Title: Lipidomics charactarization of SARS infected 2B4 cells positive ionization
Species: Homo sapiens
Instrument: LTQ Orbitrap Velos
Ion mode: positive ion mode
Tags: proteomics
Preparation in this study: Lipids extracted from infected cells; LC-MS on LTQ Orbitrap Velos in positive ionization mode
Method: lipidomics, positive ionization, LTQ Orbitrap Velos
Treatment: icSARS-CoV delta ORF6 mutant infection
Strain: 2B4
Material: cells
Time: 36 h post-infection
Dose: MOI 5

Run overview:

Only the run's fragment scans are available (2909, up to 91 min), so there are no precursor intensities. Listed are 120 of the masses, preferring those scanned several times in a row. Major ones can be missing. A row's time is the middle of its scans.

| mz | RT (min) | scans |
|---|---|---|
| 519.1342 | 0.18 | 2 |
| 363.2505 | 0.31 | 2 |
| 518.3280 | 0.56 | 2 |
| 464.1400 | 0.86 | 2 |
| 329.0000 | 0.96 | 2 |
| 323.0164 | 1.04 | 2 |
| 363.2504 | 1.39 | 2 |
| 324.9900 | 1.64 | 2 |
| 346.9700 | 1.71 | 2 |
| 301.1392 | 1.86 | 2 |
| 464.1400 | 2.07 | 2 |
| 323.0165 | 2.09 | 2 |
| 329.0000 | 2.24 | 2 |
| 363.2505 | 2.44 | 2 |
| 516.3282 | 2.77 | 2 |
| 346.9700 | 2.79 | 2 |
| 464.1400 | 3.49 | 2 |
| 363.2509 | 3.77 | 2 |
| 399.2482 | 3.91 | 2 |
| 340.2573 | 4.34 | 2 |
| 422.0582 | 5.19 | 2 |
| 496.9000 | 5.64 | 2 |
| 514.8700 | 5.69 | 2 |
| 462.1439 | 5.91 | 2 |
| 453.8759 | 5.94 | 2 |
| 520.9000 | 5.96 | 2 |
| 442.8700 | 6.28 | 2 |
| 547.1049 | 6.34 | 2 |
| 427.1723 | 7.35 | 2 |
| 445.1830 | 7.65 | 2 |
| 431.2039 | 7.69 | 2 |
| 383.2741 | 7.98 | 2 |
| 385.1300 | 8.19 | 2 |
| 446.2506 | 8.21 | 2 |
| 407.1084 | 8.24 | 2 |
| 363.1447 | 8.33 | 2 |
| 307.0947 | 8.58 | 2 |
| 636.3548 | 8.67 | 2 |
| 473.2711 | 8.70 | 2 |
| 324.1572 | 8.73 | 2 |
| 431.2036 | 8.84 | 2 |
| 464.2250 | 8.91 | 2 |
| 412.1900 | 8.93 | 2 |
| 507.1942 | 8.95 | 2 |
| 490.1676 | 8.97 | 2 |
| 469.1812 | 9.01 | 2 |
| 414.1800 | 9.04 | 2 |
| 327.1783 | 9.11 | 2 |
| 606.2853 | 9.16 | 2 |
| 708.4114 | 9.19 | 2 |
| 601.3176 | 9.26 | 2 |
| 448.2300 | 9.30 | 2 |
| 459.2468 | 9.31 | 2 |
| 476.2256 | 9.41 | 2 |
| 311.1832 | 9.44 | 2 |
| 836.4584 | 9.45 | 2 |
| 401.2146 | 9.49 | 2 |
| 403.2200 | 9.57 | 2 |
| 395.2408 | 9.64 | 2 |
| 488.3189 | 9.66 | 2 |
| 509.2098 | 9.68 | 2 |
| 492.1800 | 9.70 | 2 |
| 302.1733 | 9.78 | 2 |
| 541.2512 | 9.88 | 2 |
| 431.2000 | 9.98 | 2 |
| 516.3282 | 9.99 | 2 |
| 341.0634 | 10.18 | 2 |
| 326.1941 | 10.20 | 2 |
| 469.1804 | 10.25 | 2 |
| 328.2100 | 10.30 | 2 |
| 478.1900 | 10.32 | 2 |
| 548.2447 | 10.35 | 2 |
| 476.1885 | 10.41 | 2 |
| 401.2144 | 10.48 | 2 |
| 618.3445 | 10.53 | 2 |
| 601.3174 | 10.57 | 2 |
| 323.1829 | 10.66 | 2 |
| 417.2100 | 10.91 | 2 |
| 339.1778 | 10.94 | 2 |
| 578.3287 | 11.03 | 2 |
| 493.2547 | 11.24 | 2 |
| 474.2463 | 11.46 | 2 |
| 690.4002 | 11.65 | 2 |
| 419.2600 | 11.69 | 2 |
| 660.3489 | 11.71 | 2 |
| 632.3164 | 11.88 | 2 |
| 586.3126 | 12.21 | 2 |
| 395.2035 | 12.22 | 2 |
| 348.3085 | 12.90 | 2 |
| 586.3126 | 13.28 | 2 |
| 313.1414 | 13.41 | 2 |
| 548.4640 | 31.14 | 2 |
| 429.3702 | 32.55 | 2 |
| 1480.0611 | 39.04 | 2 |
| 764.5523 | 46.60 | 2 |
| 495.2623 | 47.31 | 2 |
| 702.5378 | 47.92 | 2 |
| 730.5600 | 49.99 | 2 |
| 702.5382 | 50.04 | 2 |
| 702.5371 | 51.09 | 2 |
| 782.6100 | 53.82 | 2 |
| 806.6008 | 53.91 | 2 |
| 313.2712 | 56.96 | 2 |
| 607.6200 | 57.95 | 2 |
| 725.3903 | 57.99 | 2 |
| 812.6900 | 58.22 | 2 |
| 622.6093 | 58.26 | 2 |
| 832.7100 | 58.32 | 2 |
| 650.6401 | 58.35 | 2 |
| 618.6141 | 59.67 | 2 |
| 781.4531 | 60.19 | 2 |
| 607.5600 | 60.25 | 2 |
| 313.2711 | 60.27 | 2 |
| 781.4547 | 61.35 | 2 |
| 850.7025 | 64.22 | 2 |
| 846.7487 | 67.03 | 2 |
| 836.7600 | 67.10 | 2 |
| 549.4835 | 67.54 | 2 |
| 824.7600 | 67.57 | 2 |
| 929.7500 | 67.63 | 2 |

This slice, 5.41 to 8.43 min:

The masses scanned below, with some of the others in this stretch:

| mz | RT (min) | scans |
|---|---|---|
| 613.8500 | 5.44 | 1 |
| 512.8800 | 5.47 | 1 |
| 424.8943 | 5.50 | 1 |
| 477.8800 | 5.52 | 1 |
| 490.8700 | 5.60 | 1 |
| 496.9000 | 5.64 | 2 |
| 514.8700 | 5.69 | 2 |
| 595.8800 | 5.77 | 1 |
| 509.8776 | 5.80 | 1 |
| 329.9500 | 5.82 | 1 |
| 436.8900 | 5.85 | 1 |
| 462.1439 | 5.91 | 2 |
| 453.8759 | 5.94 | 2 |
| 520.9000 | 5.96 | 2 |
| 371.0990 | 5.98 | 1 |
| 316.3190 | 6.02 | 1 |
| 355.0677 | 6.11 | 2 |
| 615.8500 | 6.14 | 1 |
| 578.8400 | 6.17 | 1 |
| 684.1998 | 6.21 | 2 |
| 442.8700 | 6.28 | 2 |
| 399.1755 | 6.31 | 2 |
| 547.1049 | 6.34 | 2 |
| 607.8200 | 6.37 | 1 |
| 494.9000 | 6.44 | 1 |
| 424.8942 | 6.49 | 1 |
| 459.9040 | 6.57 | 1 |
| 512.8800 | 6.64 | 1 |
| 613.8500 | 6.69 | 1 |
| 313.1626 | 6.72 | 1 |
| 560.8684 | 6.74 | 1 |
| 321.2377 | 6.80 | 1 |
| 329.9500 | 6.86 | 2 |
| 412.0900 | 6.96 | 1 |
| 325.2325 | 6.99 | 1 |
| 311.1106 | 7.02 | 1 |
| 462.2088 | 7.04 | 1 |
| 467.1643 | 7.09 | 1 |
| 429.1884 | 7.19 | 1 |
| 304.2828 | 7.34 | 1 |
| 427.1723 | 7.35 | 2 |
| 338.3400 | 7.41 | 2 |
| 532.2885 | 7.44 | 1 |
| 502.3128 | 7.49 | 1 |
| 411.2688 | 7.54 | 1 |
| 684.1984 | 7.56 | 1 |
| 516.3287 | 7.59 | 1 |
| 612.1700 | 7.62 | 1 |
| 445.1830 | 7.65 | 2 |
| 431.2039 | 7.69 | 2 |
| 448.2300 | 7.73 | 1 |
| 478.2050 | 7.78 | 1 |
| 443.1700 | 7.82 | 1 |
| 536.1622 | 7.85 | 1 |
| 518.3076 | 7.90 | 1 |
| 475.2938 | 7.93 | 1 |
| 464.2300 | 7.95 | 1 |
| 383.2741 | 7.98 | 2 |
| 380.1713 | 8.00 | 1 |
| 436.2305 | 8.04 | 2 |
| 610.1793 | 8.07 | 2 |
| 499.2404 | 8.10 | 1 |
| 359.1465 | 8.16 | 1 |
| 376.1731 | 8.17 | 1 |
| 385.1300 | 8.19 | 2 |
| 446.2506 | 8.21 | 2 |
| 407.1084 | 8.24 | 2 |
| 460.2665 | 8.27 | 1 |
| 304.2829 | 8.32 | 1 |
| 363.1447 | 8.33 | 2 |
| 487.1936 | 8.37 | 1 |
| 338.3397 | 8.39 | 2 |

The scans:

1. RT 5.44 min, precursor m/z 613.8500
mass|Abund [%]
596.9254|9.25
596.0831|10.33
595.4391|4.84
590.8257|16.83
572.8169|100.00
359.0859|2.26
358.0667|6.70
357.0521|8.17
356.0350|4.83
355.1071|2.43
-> Likely inorganic or metal-containing ion. This scan alone may not settle the call.

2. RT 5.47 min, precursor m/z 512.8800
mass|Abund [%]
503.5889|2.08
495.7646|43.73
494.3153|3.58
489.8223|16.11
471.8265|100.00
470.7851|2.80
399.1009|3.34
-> Likely inorganic or metal-containing ion. This scan alone may not settle the call.

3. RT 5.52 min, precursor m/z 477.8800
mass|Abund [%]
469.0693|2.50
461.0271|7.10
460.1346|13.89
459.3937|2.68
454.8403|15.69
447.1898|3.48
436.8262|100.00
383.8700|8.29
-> Likely inorganic or metal-containing ion. This scan alone may not settle the call.

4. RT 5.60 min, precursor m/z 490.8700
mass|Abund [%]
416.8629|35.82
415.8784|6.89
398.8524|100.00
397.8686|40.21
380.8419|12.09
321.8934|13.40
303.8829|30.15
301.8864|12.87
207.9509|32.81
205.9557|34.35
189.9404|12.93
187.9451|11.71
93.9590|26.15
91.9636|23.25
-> Likely inorganic or metal-containing ion.

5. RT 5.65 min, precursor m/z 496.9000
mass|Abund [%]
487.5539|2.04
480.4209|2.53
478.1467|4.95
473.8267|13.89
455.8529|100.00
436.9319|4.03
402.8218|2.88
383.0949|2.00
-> Likely inorganic or metal-containing ion. This scan alone may not settle the call.

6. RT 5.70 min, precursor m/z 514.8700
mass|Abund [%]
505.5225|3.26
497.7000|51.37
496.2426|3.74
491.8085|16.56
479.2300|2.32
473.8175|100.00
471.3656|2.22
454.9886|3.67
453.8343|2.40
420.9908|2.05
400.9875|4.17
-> Likely inorganic or metal-containing ion.

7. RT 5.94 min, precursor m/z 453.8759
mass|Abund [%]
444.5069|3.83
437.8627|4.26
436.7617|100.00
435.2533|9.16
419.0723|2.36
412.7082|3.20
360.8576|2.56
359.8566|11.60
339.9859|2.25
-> Likely inorganic or metal-containing ion. This scan alone may not settle the call.

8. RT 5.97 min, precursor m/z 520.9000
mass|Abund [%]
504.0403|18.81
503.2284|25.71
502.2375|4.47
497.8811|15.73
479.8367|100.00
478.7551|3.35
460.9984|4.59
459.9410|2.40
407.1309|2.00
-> Likely inorganic or metal-containing ion. This scan alone may not settle the call.

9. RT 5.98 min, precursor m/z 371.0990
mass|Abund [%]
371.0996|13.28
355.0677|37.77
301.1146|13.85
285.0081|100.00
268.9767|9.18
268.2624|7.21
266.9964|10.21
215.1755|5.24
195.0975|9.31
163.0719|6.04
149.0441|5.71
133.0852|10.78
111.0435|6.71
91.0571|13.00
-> Likely siloxane background ion. This scan alone may not settle the call.

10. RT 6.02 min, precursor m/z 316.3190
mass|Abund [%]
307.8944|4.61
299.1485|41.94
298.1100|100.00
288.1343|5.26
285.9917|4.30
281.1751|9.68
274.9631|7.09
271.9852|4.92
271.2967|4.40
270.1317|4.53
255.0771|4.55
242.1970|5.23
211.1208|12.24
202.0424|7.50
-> Ion formula probably C19H42NO2+. This scan alone may not settle the call. Much of the strong signal is not assigned to this ion.

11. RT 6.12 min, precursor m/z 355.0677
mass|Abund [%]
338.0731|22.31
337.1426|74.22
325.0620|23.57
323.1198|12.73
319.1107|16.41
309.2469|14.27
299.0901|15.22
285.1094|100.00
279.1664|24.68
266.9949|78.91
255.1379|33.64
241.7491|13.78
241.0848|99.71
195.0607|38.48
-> Likely siloxane background ion. This scan alone may not settle the call.

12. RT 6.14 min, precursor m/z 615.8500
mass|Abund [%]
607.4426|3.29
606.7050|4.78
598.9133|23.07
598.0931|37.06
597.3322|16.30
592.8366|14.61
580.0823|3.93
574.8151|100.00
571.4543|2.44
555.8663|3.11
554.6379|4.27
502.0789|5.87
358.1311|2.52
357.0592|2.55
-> Likely inorganic or metal-containing ion. This scan alone may not settle the call.

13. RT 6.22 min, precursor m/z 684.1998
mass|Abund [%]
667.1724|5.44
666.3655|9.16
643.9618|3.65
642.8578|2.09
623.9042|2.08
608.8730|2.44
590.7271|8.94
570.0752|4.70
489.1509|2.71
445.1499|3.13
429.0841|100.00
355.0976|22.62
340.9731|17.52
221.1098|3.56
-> Likely siloxane background ion. This scan alone may not settle the call.

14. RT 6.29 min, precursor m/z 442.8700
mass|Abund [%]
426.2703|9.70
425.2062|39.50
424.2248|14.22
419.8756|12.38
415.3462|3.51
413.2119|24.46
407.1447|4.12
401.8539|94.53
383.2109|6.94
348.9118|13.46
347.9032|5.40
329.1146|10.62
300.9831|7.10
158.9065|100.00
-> Likely inorganic or metal-containing ion. This scan alone may not settle the call.

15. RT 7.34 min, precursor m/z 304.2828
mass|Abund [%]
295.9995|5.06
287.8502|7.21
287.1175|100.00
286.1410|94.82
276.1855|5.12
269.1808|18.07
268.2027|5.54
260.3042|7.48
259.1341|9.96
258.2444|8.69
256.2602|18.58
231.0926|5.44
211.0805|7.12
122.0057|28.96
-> Ion formula probably C17H38NO3+. This scan alone may not settle the call. Much of the strong signal is not assigned to this ion.

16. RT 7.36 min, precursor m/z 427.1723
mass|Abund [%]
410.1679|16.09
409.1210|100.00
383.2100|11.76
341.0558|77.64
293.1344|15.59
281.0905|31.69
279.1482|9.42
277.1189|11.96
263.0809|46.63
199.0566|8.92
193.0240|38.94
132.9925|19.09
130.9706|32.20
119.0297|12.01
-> Ion formula probably C22H28NaO7+. This scan alone may not settle the call. Much of the strong signal is not assigned to this ion.

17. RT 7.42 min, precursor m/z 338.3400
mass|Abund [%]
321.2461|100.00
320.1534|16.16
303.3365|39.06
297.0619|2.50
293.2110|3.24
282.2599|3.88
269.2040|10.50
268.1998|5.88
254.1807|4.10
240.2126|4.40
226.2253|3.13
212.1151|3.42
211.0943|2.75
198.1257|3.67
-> Ion formula probably C22H44NO+. This scan alone may not settle the call. Much of the strong signal is not assigned to this ion.

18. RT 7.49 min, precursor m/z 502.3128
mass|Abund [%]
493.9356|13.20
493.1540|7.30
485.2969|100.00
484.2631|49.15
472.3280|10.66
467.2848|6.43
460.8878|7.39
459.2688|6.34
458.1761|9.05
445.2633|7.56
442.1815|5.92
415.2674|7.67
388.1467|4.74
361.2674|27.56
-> Ion formula probably C29H44NO6+. This scan alone may not settle the call. Much of the strong signal is not assigned to this ion.

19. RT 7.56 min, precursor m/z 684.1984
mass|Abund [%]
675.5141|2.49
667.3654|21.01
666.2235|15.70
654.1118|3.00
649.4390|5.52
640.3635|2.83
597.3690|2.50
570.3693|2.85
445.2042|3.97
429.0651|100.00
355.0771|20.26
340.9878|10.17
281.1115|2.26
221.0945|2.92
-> Likely siloxane background ion. This scan alone may not settle the call.

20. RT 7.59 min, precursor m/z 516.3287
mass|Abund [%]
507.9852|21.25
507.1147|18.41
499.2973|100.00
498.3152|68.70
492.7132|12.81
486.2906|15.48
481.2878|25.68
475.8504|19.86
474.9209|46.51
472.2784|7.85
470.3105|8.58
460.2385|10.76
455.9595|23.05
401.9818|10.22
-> Mass differences fit H2O to 498.3152, H2O + NH3 to 481.2878.

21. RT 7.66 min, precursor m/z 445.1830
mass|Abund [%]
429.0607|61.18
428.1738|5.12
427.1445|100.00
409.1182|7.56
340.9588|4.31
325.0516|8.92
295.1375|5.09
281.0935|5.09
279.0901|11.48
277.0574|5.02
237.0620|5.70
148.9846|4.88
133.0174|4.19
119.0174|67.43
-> The ion is C24H29O8+. This scan alone may not settle the call. Much of the strong signal is not assigned to this ion.

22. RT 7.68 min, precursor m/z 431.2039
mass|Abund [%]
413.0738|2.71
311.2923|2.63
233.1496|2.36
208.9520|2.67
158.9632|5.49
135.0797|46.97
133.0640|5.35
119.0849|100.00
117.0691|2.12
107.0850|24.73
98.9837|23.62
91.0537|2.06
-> The ion is C24H31O7+.
Fragment ions: 107.0850 = C8H11+; 119.0849 = C9H11+; 133.0640 = C9H9O+; 135.0797 = C9H11O+

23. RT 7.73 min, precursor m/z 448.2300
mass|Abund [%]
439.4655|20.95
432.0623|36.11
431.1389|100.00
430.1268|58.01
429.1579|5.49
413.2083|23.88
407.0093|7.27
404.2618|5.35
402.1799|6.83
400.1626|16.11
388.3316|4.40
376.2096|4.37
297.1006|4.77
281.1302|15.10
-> Ion formula probably C24H34NO7+. This ion alone may not settle the call. Much of the strong signal is not assigned to this ion.

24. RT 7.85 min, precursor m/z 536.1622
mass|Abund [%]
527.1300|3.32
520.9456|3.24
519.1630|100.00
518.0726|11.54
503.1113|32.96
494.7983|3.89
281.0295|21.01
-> Likely siloxane background ion. This scan alone may not settle the call.

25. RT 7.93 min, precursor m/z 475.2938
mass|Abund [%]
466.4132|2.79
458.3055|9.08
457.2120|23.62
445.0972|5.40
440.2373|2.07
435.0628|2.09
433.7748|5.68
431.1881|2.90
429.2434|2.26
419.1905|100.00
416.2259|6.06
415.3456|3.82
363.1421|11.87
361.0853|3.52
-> Ion formula probably C28H44O4P+. This scan alone may not settle the call. Much of the strong signal is not assigned to this ion.

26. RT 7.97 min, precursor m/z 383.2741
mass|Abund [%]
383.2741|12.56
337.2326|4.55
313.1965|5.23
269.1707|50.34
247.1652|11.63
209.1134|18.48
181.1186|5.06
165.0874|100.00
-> Candidate ion formulas, none certain: C17H39N2O7+, score 0.08.

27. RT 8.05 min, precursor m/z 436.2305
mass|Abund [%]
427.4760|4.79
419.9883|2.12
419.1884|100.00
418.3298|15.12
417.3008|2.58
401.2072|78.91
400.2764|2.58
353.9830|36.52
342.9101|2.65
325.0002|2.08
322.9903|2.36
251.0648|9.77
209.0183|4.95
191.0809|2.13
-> The ion is C23H34NO7+. This scan alone may not settle the call. Much of the strong signal is not assigned to this ion.

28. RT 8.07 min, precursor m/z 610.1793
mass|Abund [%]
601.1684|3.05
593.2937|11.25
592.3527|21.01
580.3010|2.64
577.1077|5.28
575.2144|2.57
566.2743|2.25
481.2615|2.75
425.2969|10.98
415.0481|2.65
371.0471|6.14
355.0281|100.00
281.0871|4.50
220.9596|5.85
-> Likely siloxane background ion. This scan alone may not settle the call.

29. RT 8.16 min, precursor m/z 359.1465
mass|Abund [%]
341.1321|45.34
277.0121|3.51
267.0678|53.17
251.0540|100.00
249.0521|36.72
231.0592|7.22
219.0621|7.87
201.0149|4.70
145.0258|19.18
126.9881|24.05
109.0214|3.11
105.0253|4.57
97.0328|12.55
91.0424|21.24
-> Ion formula probably C20H23O6+. This scan alone may not settle the call.

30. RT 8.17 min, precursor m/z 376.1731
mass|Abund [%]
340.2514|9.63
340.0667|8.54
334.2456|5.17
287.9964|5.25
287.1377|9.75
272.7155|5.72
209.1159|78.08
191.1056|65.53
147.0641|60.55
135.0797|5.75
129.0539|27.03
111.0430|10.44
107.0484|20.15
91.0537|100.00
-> C20H26NO6+; most likely C20H22O6 as [M+NH4]+. No structure assigned.
Fragment ions: 91.0537 = C7H7+; 107.0484 = C7H7O+; 111.0430 = C6H7O2+; 129.0539 = C6H9O3+; 135.0797 = C9H11O+; 147.0641 = C6H11O4+; 191.1056 = C12H15O2+; 209.1159 = C12H17O3+
Structure candidates for C20H22O6 [M+NH4]+, most likely first: OCC(O)C1OC(c2ccccc2)OC2COC(c3ccccc3)OC21, p=0.13; OC1COC(c2ccccc2)OC1C(O)C1COC(c2ccccc2)O1, p=0.08; OCC1OC(c2ccccc2)OC2C(CO)OC(c3ccccc3)OC12, p=0.08; OC(C1COC(c2ccccc2)O1)C(O)C1COC(c2ccccc2)O1, p=0.07; OC1COC(c2ccccc2)OC(C2COC(c3ccccc3)O2)C1O, p=0.05; something else, p=0.59

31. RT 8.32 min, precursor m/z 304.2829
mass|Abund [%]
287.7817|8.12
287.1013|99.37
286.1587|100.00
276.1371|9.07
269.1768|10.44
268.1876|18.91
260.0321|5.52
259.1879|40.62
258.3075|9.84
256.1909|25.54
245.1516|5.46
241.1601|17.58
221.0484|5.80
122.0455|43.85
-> Ion formula probably C17H38NO3+. This scan alone may not settle the call. Much of the strong signal is not assigned to this ion.

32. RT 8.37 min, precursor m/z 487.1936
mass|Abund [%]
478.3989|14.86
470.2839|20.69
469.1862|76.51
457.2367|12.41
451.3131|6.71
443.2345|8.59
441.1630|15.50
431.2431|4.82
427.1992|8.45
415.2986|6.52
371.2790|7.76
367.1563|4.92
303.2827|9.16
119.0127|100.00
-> Mass differences fit H2O to 469.1862. Candidate ion formulas, none certain: C27H27N4O5+, score 0.13.

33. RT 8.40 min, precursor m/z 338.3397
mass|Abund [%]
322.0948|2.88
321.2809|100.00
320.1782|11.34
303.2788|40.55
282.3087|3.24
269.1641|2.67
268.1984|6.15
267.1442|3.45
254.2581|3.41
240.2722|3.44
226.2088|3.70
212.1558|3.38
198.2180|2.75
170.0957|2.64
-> Ion formula probably C22H44NO+. This scan alone may not settle the call. Much of the strong signal is not assigned to this ion.

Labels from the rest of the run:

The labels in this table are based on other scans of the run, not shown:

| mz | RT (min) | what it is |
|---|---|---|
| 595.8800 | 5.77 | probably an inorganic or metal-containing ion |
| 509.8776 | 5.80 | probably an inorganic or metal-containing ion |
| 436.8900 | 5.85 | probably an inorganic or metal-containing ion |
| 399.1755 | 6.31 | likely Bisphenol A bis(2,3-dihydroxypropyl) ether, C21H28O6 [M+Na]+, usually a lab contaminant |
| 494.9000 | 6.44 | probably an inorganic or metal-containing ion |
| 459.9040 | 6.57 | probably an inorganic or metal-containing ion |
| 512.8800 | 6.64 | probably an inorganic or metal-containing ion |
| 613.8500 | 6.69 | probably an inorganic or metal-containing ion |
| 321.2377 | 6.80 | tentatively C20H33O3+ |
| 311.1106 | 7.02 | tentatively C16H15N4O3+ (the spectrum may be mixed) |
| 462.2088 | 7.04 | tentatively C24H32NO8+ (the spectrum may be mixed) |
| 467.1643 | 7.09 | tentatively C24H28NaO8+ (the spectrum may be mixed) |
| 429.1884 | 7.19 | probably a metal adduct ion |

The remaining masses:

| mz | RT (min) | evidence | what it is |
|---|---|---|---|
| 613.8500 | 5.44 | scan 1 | probably an inorganic or metal-containing ion |
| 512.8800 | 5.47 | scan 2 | probably an inorganic or metal-containing ion |
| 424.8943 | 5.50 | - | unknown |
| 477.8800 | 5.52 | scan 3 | probably an inorganic or metal-containing ion |
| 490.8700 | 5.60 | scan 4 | probably an inorganic or metal-containing ion |
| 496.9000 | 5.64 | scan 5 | probably an inorganic or metal-containing ion |
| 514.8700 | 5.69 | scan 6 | probably an inorganic or metal-containing ion |
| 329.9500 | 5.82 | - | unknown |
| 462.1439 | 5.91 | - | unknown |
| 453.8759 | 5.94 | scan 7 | probably an inorganic or metal-containing ion |
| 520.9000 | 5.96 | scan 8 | probably an inorganic or metal-containing ion |
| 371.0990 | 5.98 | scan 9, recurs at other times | probably a siloxane background ion (perhaps background, or a peak's tail) |
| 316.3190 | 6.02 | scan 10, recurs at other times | tentatively C19H42NO2+ (the spectrum may be mixed) (perhaps background, or a peak's tail) |
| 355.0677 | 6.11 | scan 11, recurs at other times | probably a siloxane background ion (perhaps background, or a peak's tail) |
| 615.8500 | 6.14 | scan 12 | probably an inorganic or metal-containing ion |
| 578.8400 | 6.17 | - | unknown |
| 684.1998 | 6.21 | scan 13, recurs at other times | probably a siloxane background ion (perhaps background, or a peak's tail) |
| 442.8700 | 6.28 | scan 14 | probably an inorganic or metal-containing ion |
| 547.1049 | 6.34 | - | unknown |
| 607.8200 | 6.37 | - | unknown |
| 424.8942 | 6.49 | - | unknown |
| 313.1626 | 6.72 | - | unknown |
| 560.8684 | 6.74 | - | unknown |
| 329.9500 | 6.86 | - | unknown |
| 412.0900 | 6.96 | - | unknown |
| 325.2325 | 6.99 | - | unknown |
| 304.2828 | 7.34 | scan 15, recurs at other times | tentatively C17H38NO3+ (the spectrum may be mixed) (perhaps background, or a peak's tail) |
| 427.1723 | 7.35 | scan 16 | tentatively C22H28NaO7+ (the spectrum may be mixed) |
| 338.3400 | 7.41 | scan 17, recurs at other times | tentatively C22H44NO+ (the spectrum may be mixed) (perhaps background, or a peak's tail) |
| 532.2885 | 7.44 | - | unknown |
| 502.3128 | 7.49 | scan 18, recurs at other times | tentatively C29H44NO6+ (the spectrum may be mixed) (perhaps background, or a peak's tail) |
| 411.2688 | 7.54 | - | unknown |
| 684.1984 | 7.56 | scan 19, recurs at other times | probably a siloxane background ion (perhaps background, or a peak's tail) |
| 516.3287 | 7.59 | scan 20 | unknown |
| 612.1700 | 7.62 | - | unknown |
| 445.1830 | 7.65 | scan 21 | probably C24H29O8+ (the spectrum may be mixed) |
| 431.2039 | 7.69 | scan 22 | C24H31O7+ |
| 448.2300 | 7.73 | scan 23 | tentatively C24H34NO7+ (the spectrum may be mixed) |
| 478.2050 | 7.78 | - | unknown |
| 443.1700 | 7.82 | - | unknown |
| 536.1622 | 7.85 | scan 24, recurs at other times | probably a siloxane background ion (perhaps background, or a peak's tail) |
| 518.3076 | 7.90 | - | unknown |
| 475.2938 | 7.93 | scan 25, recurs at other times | tentatively C28H44O4P+ (the spectrum may be mixed) (perhaps background, or a peak's tail) |
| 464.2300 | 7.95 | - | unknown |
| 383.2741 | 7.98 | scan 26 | unknown |
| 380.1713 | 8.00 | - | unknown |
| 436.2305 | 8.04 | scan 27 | probably C23H34NO7+ (the spectrum may be mixed) |
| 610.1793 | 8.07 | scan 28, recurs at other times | probably a siloxane background ion (perhaps background, or a peak's tail) |
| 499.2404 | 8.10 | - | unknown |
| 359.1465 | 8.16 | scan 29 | tentatively C20H23O6+ |
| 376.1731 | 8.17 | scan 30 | probably C20H22O6 [M+NH4]+ |
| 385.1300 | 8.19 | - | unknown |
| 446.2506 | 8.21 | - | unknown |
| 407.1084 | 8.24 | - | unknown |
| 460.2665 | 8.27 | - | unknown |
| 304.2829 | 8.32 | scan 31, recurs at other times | tentatively C17H38NO3+ (the spectrum may be mixed) (perhaps background, or a peak's tail) |
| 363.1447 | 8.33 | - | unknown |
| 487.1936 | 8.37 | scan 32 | unknown |
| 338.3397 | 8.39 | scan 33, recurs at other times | tentatively C22H44NO+ (the spectrum may be mixed) (perhaps background, or a peak's tail) |